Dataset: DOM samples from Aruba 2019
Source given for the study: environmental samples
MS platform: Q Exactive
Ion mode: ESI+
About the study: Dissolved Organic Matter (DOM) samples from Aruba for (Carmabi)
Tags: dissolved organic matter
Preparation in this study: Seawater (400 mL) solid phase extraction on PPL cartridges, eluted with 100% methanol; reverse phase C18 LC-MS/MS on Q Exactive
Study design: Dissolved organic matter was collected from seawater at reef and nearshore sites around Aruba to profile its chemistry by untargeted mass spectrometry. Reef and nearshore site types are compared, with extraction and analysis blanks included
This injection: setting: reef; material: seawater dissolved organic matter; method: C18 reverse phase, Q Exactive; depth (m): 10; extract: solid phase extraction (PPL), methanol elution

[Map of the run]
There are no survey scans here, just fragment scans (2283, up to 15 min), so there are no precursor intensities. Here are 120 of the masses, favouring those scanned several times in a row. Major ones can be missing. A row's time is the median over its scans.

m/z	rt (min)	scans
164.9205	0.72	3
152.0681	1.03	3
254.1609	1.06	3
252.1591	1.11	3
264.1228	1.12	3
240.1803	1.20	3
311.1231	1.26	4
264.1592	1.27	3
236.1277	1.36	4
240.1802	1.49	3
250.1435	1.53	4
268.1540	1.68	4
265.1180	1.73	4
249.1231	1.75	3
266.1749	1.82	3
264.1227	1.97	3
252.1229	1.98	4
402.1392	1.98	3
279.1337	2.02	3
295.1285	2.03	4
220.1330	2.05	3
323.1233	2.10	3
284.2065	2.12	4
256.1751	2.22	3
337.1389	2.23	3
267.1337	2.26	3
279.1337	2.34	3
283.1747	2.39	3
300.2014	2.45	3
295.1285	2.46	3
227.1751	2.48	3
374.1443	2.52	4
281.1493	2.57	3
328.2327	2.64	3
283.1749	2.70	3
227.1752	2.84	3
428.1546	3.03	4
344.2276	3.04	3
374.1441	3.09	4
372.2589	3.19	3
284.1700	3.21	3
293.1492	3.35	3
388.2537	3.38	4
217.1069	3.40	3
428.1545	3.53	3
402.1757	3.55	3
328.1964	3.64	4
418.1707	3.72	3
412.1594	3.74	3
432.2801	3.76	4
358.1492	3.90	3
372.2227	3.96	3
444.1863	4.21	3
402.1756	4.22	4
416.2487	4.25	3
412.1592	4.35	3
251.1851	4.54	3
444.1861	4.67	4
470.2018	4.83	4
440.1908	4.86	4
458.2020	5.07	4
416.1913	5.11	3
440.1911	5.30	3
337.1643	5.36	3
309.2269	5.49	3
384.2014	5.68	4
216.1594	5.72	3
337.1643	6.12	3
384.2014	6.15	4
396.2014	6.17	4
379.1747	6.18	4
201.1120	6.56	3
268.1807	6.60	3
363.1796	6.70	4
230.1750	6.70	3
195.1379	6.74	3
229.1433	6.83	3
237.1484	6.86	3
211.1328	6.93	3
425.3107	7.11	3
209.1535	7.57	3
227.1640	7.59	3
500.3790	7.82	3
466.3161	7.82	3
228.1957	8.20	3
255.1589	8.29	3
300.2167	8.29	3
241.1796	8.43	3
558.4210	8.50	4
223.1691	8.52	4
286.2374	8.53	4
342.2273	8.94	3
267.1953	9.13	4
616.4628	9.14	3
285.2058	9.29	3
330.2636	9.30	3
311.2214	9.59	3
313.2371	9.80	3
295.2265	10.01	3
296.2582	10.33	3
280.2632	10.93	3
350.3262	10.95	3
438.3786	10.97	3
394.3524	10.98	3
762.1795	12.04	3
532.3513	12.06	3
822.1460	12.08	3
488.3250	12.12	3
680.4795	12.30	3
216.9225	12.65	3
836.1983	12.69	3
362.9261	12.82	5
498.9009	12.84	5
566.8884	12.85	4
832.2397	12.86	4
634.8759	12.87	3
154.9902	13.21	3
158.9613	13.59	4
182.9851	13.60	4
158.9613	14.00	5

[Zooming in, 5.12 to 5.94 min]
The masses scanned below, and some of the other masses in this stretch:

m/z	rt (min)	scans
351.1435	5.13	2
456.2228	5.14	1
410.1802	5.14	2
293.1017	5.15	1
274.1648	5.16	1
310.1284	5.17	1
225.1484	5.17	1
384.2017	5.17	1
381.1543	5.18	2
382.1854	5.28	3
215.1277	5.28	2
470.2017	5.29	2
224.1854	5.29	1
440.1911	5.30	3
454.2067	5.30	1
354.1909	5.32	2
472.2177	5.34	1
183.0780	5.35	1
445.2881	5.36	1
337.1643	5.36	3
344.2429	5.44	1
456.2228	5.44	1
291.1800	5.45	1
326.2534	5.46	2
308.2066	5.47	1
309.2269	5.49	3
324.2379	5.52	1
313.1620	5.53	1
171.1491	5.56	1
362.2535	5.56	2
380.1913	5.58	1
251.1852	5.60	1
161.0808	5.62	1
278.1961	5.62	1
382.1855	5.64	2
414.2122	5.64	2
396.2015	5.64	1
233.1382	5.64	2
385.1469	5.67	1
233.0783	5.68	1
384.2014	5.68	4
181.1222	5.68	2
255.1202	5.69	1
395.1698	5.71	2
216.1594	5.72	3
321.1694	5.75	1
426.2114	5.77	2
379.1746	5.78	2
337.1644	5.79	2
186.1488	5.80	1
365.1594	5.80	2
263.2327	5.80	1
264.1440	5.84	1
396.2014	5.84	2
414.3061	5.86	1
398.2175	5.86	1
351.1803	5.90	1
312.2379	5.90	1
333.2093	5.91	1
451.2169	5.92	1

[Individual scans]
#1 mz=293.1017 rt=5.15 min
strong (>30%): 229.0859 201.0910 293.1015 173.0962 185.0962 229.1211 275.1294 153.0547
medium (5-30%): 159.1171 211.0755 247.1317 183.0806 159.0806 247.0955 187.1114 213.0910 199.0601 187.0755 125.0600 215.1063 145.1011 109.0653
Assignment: Ion formula C15H17O6+; adduct and structure open. (p = 1.00).
Peak assignments: 109.0653 C7H9O+ | 125.0600 C7H9O2+ | 145.1011 C11H13+ | 153.0547 C8H9O3+ | 159.0806 C11H11O+ | 159.1171 C12H15+ | 173.0962 C12H13O+ | 183.0806 C13H11O+ | 185.0962 C13H13O+ | 187.0755 C12H11O2+ | 187.1114 C13H15O+ | 199.0601 C9H11O5+ loss of C6H6O | 201.0910 C13H13O2+ loss of C2H4O4 | 211.0755 C14H11O2+ | 213.0910 C14H13O2+ loss of CH4O4 | 215.1063 C14H15O2+ loss of CH2O4 | 229.0859 C14H13O3+ loss of CH2O2 + H2O | 293.1015 precursor

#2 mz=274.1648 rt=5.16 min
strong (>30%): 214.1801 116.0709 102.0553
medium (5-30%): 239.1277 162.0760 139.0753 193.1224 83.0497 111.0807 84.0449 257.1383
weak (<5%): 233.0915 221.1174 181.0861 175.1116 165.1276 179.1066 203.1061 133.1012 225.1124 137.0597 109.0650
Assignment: Ion formula C13H24NO5+; adduct and structure open. (p = 0.95).
Peak assignments: 83.0497 C5H7O+ | 111.0807 C7H11O+ | 139.0753 C8H11O2+ | 162.0760 C6H12NO4+ | 193.1224 C12H17O2+ | 239.1277 C13H19O4+ loss of H2O + NH3 | 257.1383 C13H21O5+ loss of NH3

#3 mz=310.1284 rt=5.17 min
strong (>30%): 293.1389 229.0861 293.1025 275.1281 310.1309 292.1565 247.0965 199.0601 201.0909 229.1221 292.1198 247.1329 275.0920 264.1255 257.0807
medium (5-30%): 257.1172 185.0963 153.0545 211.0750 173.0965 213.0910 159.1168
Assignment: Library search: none. No formula scored well. Neutral losses: NH3 to 293.1025, H2O + NH3 to 275.0920. Low-mass fragments fit 153.0545 C8H9O3+.

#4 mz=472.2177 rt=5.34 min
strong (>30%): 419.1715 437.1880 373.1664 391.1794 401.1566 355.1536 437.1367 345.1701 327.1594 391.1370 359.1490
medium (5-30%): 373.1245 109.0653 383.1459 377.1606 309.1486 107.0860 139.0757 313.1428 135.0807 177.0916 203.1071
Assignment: Likely formula C22H30O10 ([M+NH4]+, ion C22H34NO10+). (p = 0.91).
Peak assignments: 107.0860 C8H11+ | 109.0653 C7H9O+ | 135.0807 C9H11O+ | 139.0757 C8H11O2+ | 177.0916 C11H13O2+ | 203.1071 C13H15O2+ | 309.1486 C20H21O3+ | 327.1594 C20H23O4+ | 345.1701 C20H25O5+ | 355.1536 C21H23O5+ | 359.1490 C20H23O6+ | 377.1606 C20H25O7+ | 419.1715 C22H27O8+ loss of 2 H2O + NH3

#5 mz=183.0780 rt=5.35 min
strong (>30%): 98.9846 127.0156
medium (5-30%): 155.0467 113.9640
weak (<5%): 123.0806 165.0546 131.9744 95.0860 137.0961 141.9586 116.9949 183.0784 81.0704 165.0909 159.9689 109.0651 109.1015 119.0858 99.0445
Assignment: Triethyl phosphate, CCOP(=O)(OCC)OCC; C6H15O4P, [M+H]+. No standard was run. (p = 0.97).
Peak assignments: 98.9846 H4O4P+ loss of C6H12 | 127.0156 C2H8O4P+ loss of C4H8 | 155.0467 C4H12O4P+ loss of C2H4 | 183.0784 precursor
Possible structures for C6H15O4P [M+H]+ (probability): Triethyl phosphate, CCOP(=O)(OCC)OCC 0.97 | none of these 0.03

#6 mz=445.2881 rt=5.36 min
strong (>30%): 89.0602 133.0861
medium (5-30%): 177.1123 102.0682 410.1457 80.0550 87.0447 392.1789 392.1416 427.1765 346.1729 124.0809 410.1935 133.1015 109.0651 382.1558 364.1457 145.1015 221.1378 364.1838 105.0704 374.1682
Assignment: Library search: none. No formula scored well. Low-mass fragments fit 145.1015 C11H13+, 133.1015 C10H13+, 133.0861 C6H13O3+, 109.0651 C7H9O+, 105.0704 C8H9+, 89.0602 C4H9O2+, 87.0447 C4H7O2+. Often a marker: 133.0861 (polyethylene glycol unit), 89.0602 (polyethylene glycol unit); isomers are possible.

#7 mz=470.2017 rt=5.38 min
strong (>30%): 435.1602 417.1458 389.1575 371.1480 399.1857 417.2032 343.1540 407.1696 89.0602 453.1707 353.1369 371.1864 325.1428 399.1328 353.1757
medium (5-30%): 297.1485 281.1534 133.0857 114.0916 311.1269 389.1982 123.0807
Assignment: Ion formula C22H32NO10+; adduct and structure open.

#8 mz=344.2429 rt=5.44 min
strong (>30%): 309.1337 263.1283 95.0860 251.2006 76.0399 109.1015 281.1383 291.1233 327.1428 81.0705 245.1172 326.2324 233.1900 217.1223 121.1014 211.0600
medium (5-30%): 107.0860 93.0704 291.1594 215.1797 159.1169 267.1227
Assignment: Likely formula C18H33NO5 ([M+H]+, ion C18H34NO5+). (p = 0.87). Likely class: Carboxylic acids and derivatives.
Peak assignments: 76.0399 C2H6NO2+ | 81.0705 C6H9+ | 93.0704 C7H9+ | 95.0860 C7H11+ | 107.0860 C8H11+ | 109.1015 C8H13+ | 121.1014 C9H13+ | 159.1169 C12H15+ | 215.1797 C16H23+ | 233.1900 C16H25O+ | 251.2006 C16H27O2+ loss of C2H7NO3 | 326.2324 C18H32NO4+ loss of H2O
Possible structures for C18H33NO5 [M+H]+ (probability): O=C(O)CNC(=O)CCCCCCCCC(=O)CCCCCCO (in silico) 0.12 | 16-(carboxymethylamino)-16-oxohexadecanoic acid, O=C(O)CCCCCCCCCCCCCCC(=O)NCC(=O)O (in silico) 0.03 | none of these 0.85

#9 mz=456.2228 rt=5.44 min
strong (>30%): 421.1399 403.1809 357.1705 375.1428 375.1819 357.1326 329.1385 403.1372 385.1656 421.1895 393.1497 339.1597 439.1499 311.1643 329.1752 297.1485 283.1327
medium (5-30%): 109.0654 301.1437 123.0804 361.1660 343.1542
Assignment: Likely formula C22H30O9 ([M+NH4]+, ion C22H34NO9+). (p = 0.94).
Peak assignments: 109.0654 C7H9O+ | 123.0804 C8H11O+ | 297.1485 C19H21O3+ | 311.1643 C20H23O3+ | 329.1385 C19H21O5+ | 329.1752 C20H25O4+ | 339.1597 C21H23O4+ | 343.1542 C20H23O5+ | 357.1705 C21H25O5+ | 361.1660 C20H25O6+ | 375.1819 C21H27O6+ | 385.1656 C22H25O6+

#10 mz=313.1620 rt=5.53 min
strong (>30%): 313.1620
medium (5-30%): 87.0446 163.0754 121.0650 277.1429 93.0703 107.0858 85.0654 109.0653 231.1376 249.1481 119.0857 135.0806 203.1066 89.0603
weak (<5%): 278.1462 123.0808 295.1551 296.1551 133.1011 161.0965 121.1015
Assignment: Likely formula C14H26O6 ([M+Na]+, ion C14H26NaO6+). (p = 0.90). Likely class: Fatty Acyls. This ion alone may not settle the call.
Peak assignments: 85.0654 C5H9O+ | 87.0446 C4H7O2+ | 89.0603 C4H9O2+ | 93.0703 C7H9+ | 107.0858 C8H11+ | 109.0653 C7H9O+ | 119.0857 C9H11+ | 121.0650 C8H9O+ | 121.1015 C9H13+ | 123.0808 C8H11O+ | 133.1011 C10H13+ | 135.0806 C9H11O+ | 161.0965 C11H13O+ | 163.0754 C10H11O2+ | 203.1066 C13H15O2+ | 313.1620 precursor

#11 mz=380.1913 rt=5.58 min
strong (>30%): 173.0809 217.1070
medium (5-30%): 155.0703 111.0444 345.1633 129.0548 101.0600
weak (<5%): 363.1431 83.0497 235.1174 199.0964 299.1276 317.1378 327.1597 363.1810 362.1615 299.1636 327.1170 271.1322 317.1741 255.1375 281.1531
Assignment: [M+NH4]+ of C16H26O9, probably O=C(O)CCCCC(=O)OCCOCCOC(=O)CCCCC(=O)O. (p = 0.77). Likely class: Carboxylic acids and derivatives.
Peak assignments: 83.0497 C5H7O+ | 101.0600 C5H9O2+ (piece *CCCCC(=O)O) | 111.0444 C6H7O2+ | 129.0548 C6H9O3+ (piece *C(=O)CCCCC(=O)O) | 155.0703 C8H11O3+ | 173.0809 C8H13O4+ (piece *CCOC(=O)CCCCC(=O)O) | 217.1070 C10H17O5+ (piece *CCOCCOC(=O)CCCCC(=O)O)
Possible structures for C16H26O9 [M+NH4]+ (probability): O=C(O)CCCCC(=O)OCCOCCOC(=O)CCCCC(=O)O 0.77 | none of these 0.23

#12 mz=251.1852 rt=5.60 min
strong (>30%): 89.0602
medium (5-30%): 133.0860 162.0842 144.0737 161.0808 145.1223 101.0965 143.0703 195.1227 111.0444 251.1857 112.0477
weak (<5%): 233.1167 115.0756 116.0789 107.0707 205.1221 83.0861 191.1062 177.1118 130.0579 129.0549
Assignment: [M+H]+ of C12H26O5; best candidate, uncertain: Tetraethyleneglycol monobutyl ether, CCCCOCCOCCOCCOCCO. (p = 0.52). Likely class: Organooxygen compounds.
Peak assignments: 89.0602 C4H9O2+ | 101.0965 C6H13O+ | 107.0707 C4H11O3+ | 111.0444 C6H7O2+ | 115.0756 C6H11O2+ | 133.0860 C6H13O3+ | 145.1223 C8H17O2+ | 195.1227 C8H19O5+ loss of C4H8 | 251.1857 precursor
Possible structures for C12H26O5 [M+H]+ (probability): Tetraethyleneglycol monobutyl ether, CCCCOCCOCCOCCOCCO 0.52 | none of these 0.48

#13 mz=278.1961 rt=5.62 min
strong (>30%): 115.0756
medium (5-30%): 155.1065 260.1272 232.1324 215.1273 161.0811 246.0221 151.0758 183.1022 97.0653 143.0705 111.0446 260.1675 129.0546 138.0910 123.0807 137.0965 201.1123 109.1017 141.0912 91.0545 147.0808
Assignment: Likely formula C13H24O5 ([M+NH4]+, ion C13H28NO5+). This scan alone may not settle the call. (p = 0.91).
Peak assignments: 91.0545 C7H7+ | 97.0653 C6H9O+ | 109.1017 C8H13+ | 111.0446 C6H7O2+ | 115.0756 C6H11O2+ | 123.0807 C8H11O+ | 129.0546 C6H9O3+ | 137.0965 C9H13O+ | 141.0912 C8H13O2+ | 143.0705 C7H11O3+ | 147.0808 C10H11O+ | 151.0758 C9H11O2+ | 161.0811 C7H13O4+ | 183.1022 C10H15O3+ | 201.1123 C10H17O4+ | 215.1273 C11H19O4+
Possible structures for C13H24O5 [M+NH4]+ (probability): O=C(O)CCCCCC(=O)OCCCCCCO (in silico) 0.10 | 6-O-(6-hydroxyhexyl) 1-O-methyl hexanedioate, COC(=O)CCCCC(=O)OCCCCCCO 0.05 | none of these 0.85

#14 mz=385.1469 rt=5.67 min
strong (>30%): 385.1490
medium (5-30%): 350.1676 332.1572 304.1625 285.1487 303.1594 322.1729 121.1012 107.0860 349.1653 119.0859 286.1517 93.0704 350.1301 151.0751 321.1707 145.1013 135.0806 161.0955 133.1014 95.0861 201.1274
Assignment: Tentative composition C16H26NaO9+. This ion alone may not settle the call. (p = 0.77).
Peak assignments: 93.0704 C7H9+ | 95.0861 C7H11+ | 107.0860 C8H11+ | 119.0859 C9H11+ | 121.1012 C9H13+ | 133.1014 C10H13+ | 135.0806 C9H11O+ | 145.1013 C11H13+ | 151.0751 C9H11O2+ | 161.0955 C11H13O+ | 201.1274 C14H17O+ | 385.1490 precursor

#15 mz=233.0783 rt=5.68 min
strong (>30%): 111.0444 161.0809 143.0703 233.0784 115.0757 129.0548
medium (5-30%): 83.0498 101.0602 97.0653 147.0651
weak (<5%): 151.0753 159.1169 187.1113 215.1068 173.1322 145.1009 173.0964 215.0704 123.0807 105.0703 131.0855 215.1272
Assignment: Tentative composition C11H14NaO4+. (p = 0.54).
Peak assignments: 83.0498 C5H7O+ | 97.0653 C6H9O+ | 101.0602 C5H9O2+ | 111.0444 C6H7O2+ | 115.0757 C6H11O2+ | 129.0548 C6H9O3+ | 143.0703 C7H11O3+ loss of C4H3NaO | 147.0651 C6H11O4+ loss of C5H3Na | 151.0753 C9H11O2+ loss of C2H3NaO2 | 161.0809 C7H13O4+ loss of C4HNa | 233.0784 precursor

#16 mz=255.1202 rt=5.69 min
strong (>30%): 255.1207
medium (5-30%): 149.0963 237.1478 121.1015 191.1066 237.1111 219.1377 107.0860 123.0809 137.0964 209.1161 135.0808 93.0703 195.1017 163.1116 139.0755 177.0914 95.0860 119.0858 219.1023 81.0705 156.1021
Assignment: Tentative composition C11H20NaO5+. This scan alone may not settle the call. (p = 0.74).
Peak assignments: 81.0705 C6H9+ | 93.0703 C7H9+ | 95.0860 C7H11+ | 107.0860 C8H11+ | 119.0858 C9H11+ | 121.1015 C9H13+ | 123.0809 C8H11O+ | 135.0808 C9H11O+ | 137.0964 C9H13O+ | 139.0755 C8H11O2+ | 149.0963 C10H13O+ | 163.1116 C11H15O+ | 177.0914 C11H13O2+ | 195.1017 C11H15O3+ | 237.1111 C11H18NaO4+ loss of H2O | 255.1207 precursor

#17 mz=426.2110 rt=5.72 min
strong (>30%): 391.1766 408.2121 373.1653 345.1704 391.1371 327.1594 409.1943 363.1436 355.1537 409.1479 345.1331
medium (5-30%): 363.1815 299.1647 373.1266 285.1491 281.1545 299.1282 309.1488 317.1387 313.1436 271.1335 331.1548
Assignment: Likely formula C21H28O8 ([M+NH4]+, ion C21H32NO8+). (p = 0.85).
Peak assignments: 281.1545 C19H21O2+ | 285.1491 C18H21O3+ | 299.1282 C18H19O4+ | 299.1647 C19H23O3+ | 309.1488 C20H21O3+ | 313.1436 C19H21O4+ | 317.1387 C18H21O5+ | 327.1594 C20H23O4+ | 331.1548 C19H23O5+ | 345.1331 C19H21O6+ | 345.1704 C20H25O5+ | 355.1537 C21H23O5+ | 363.1436 C19H23O7+ | 363.1815 C20H27O6+ loss of CH5NO2 | 373.1653 C21H25O6+ loss of 2 H2O + NH3 | 391.1766 C21H27O7+ loss of H2O + NH3

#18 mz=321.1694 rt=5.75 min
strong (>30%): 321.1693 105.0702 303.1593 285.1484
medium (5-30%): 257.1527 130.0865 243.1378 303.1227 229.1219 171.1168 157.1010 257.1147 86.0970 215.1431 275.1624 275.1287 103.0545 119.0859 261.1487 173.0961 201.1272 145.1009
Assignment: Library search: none. No formula scored well. Neutral losses: H2O to 303.1593, 2 H2O to 285.1484, C2H6O to 275.1287, C2H4O2 to 261.1487. Low-mass fragments fit 171.1168 C13H15+, 157.1010 C12H13+, 145.1009 C11H13+, 130.0865 C6H12NO2+, 119.0859 C9H11+, 105.0702 C8H9+, 103.0545 C8H7+, 86.0970 C5H12N+. Often a marker: 86.0970 (leucine or isoleucine immonium); isomers are possible.

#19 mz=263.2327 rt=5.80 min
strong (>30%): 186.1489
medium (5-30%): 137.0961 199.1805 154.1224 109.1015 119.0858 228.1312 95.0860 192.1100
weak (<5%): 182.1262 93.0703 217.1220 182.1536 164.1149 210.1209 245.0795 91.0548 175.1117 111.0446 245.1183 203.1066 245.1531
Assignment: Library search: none. Tentative formulas, best first: C13H31N2O3+ 0.38.

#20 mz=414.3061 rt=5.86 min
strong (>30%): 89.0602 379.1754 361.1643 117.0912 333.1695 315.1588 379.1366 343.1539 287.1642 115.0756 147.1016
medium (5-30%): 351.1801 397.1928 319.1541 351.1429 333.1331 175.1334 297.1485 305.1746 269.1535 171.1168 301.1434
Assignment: Likely formula C19H40O8 ([M+NH4]+, ion C19H44NO8+). Some main peaks are unassigned, so the spectrum may be mixed.

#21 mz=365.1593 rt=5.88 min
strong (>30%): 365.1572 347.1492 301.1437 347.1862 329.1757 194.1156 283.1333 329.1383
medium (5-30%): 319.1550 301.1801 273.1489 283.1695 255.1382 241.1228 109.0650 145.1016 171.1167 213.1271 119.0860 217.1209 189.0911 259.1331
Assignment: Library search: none. No formula scored well. Neutral losses: H2O to 347.1492, 2 H2O to 329.1383, CH2O2 to 319.1550, CH2O2 + H2O to 301.1437. Low-mass fragments fit 171.1167 C13H15+, 145.1016 C11H13+, 119.0860 C9H11+, 109.0650 C7H9O+.

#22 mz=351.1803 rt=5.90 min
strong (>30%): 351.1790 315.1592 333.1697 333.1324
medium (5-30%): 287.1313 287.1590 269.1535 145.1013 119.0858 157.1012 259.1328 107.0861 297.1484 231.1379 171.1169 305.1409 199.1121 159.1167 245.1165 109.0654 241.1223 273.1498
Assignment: Likely formula C19H26O6 ([M+H]+, ion C19H27O6+). (p = 0.88).
Peak assignments: 107.0861 C8H11+ | 109.0654 C7H9O+ | 119.0858 C9H11+ | 145.1013 C11H13+ | 157.1012 C12H13+ | 159.1167 C12H15+ | 171.1169 C13H15+ | 199.1121 C14H15O+ | 231.1379 C15H19O2+ | 241.1223 C16H17O2+ | 259.1328 C16H19O3+ loss of C3H8O3 | 269.1535 C18H21O2+ | 273.1498 C17H21O3+ loss of C2H6O3 | 297.1484 C19H21O3+ loss of 3 H2O | 315.1592 C19H23O4+ loss of 2 H2O | 333.1697 C19H25O5+ loss of H2O | 351.1790 precursor

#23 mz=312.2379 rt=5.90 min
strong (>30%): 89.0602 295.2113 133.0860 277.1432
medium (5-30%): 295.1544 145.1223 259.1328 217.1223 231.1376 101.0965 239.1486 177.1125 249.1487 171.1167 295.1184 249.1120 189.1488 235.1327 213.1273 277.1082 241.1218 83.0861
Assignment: [M+NH4]+ of C14H30O6; best candidate, uncertain: 2-[2-[2-[2-(2-butoxyethoxy)ethoxy]ethoxy]ethoxy]ethanol, CCCCOCCOCCOCCOCCOCCO. (p = 0.62). Likely class: Organooxygen compounds.
Peak assignments: 83.0861 C6H11+ | 89.0602 C4H9O2+ | 101.0965 C6H13O+ | 133.0860 C6H13O3+ | 145.1223 C8H17O2+ | 171.1167 C13H15+ | 239.1486 C10H23O6+ loss of C4H11N | 295.2113 C14H31O6+ loss of NH3
Possible structures for C14H30O6 [M+NH4]+ (probability): 2-[2-[2-[2-(2-butoxyethoxy)ethoxy]ethoxy]ethoxy]ethanol, CCCCOCCOCCOCCOCCOCCO 0.62 | none of these 0.38

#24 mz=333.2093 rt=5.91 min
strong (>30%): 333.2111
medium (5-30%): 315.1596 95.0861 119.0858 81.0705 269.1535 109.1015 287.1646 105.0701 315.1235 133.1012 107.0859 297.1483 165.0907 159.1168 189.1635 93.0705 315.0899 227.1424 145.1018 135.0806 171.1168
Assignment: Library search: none. No formula scored well. Low-mass fragments fit 171.1168 C13H15+, 159.1168 C12H15+, 145.1018 C11H13+, 133.1012 C10H13+, 119.0858 C9H11+, 109.1015 C8H13+, 107.0859 C8H11+, 105.0701 C8H9+, 95.0861 C7H11+, 93.0705 C7H9+.

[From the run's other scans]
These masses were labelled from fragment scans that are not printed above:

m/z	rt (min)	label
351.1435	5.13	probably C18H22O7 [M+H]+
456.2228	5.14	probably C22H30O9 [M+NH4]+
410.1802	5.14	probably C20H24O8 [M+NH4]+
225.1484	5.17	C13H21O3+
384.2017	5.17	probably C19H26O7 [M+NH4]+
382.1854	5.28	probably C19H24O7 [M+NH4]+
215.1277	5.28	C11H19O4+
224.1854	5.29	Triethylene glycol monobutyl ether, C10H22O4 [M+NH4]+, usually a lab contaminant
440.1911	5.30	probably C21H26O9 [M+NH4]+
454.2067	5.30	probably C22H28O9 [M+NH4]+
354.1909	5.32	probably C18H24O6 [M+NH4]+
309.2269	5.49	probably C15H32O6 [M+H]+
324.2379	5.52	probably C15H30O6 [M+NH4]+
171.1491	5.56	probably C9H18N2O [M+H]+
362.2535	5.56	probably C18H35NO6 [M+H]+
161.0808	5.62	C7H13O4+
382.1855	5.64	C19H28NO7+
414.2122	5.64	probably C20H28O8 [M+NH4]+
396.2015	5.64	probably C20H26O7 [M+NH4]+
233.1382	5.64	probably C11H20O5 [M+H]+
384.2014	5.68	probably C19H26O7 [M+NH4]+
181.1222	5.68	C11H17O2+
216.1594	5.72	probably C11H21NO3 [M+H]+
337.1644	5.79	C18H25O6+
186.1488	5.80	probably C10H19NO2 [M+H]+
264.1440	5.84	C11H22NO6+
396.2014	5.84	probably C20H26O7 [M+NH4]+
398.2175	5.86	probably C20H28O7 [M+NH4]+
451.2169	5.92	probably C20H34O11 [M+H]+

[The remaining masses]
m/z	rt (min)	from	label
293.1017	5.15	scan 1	C15H17O6+
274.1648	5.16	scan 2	C13H24NO5+
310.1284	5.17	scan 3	unassigned
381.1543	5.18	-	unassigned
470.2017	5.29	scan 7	probably C22H32NO10+
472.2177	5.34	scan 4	probably C22H30O10 [M+NH4]+
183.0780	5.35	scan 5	Triethyl phosphate, C6H15O4P [M+H]+, usually a lab contaminant
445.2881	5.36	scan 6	unassigned
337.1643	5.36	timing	probably [M+H]+ of the molecule that gives 354.1909 (C18H24O6)
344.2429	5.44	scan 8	probably C18H33NO5 [M+H]+
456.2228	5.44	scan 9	probably C22H30O9 [M+NH4]+
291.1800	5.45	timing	probably [M+H]+ of the molecule that gives 313.1620 (C14H26O6)
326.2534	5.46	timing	probably [M+NH4]+ of the molecule that gives 309.2269 (C15H32O6)
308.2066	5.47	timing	probably [M+NH4]+ of the molecule that gives 313.1620 (C14H26O6)
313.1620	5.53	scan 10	probably C14H26O6 [M+Na]+
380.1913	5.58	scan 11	likely O=C(O)CCCCC(=O)OCCOCCOC(=O)CCCCC(=O)O, C16H26O9 [M+NH4]+, usually a lab contaminant
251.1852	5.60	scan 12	tentatively Tetraethyleneglycol monobutyl ether, C12H26O5 [M+H]+, usually a lab contaminant
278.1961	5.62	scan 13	probably C13H24O5 [M+NH4]+
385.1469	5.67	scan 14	tentatively C16H26NaO9+
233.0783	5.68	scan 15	tentatively C11H14NaO4+
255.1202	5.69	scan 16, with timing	probably [M+Na]+ of the molecule that gives 233.1382 (C11H20O5)
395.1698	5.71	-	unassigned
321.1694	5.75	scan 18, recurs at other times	unassigned (perhaps background, or a peak's tail)
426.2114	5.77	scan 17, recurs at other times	probably C21H28O8 [M+NH4]+ (perhaps background, or a peak's tail)
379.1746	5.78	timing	probably [M+H]+ of the molecule that gives 396.2014 (C20H26O7)
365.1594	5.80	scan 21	unassigned
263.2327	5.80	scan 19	unassigned
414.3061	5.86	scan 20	probably C19H40O8 [M+NH4]+ (the spectrum may be mixed)
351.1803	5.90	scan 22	probably C19H26O6 [M+H]+
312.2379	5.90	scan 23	tentatively 2-[2-[2-[2-(2-butoxyethoxy)ethoxy]ethoxy]ethoxy]ethanol, C14H30O6 [M+NH4]+, usually a lab contaminant
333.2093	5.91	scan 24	unassigned

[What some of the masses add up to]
- At 5.32 min, 2 masses probably come from one molecule, C18H24O6: 354.1909 [M+NH4]+ and 337.1643 [M+H]+.
- At 5.49 min, 2 masses probably come from one molecule, C15H32O6: 309.2269 [M+H]+ and 326.2534 [M+NH4]+.
- At 5.53 min, 3 masses probably come from one molecule, C14H26O6: 313.1620 [M+Na]+, 291.1800 [M+H]+ and 308.2066 [M+NH4]+.
- At 5.64 min, 2 masses probably come from one molecule, C11H20O5: 233.1382 [M+H]+ and 255.1202 [M+Na]+.
- At 5.84 min, 2 masses probably come from one molecule, C20H26O7: 396.2014 [M+NH4]+ and 379.1746 [M+H]+.